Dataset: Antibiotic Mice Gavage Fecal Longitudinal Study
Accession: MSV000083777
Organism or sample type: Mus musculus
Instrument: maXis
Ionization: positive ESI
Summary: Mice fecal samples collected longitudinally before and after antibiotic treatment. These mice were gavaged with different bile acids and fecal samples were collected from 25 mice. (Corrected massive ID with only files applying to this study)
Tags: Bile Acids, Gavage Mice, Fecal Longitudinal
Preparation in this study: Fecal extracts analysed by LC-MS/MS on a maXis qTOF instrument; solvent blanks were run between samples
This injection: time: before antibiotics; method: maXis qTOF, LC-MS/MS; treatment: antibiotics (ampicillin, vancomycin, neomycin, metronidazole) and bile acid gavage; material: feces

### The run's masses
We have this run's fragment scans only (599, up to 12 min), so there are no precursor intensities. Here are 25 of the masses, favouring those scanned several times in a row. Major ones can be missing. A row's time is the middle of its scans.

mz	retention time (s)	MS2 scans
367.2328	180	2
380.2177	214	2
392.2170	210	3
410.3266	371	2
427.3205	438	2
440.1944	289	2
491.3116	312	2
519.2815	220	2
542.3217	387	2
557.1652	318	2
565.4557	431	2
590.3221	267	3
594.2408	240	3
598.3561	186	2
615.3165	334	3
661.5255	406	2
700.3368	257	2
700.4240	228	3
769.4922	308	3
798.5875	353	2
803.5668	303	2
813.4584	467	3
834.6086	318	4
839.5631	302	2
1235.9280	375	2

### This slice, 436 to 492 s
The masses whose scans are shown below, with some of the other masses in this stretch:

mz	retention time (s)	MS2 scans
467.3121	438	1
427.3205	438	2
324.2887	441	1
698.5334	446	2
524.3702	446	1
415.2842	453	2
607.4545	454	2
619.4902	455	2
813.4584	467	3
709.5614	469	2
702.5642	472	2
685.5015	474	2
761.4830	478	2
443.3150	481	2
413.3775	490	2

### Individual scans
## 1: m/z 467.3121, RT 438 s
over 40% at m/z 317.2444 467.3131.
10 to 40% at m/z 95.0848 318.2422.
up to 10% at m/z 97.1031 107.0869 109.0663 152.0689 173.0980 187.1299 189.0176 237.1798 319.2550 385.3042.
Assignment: Small ions: 95.0848 C7H11+. No formula scored well. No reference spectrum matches.

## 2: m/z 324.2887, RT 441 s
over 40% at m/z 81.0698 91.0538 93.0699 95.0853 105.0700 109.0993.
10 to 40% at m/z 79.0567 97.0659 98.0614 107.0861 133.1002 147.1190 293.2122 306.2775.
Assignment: C20H38NO2+; most likely C20H37NO2 as [M+H]+. No structure assigned. Confidence 0.81.
Peak formulas, by exact mass:
  m/z 306.2775 C20H36NO+
  m/z 133.1002 C10H13+
  m/z 107.0861 C8H11+
  m/z 105.0700 C8H9+
  m/z 95.0853 C7H11+
  m/z 93.0699 C7H9+
  m/z 91.0538 C7H7+
  m/z 81.0698 C6H9+

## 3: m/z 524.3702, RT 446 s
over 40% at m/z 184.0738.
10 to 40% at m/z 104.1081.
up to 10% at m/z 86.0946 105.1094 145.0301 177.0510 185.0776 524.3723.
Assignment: Level 3: LPC 18:0 | C26H54NO7P | [M+H]+. The spectrum gives chain length, not branching or attachment site.
Peak formulas, by exact mass:
  m/z 524.3723 precursor
  m/z 184.0738 C5H15NO4P+

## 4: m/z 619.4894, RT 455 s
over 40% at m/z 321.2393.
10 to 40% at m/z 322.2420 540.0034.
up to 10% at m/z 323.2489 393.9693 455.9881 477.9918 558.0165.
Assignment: The ion is C36H68NaO6+. Confidence 0.90.
Peak formulas, by exact mass:
  m/z 321.2393 C18H34NaO3+

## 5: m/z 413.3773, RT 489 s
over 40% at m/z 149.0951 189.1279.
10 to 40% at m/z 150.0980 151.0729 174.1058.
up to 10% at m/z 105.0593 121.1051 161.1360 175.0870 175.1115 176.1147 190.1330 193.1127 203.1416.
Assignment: Ranked ion formulas (unconfirmed): C29H49O+, score 0.55. If C29H49O+: peaks explained: 203.1416 C14H19O+, 189.1279 C13H17O+, 175.1115 C12H15O+, 149.0951 C10H13O+. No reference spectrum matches.

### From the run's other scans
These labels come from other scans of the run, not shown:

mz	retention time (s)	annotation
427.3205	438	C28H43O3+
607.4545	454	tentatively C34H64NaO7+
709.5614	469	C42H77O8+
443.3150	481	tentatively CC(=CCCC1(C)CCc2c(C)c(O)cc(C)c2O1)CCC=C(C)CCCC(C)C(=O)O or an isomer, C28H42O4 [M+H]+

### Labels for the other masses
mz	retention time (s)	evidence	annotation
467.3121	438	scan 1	no label
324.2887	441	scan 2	probably C20H37NO2 [M+H]+
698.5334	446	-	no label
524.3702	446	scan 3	LPC 18:0, C26H54NO7P [M+H]+
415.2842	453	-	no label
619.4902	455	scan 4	C36H68NaO6+
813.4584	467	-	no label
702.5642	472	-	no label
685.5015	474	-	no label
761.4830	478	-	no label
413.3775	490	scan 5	no label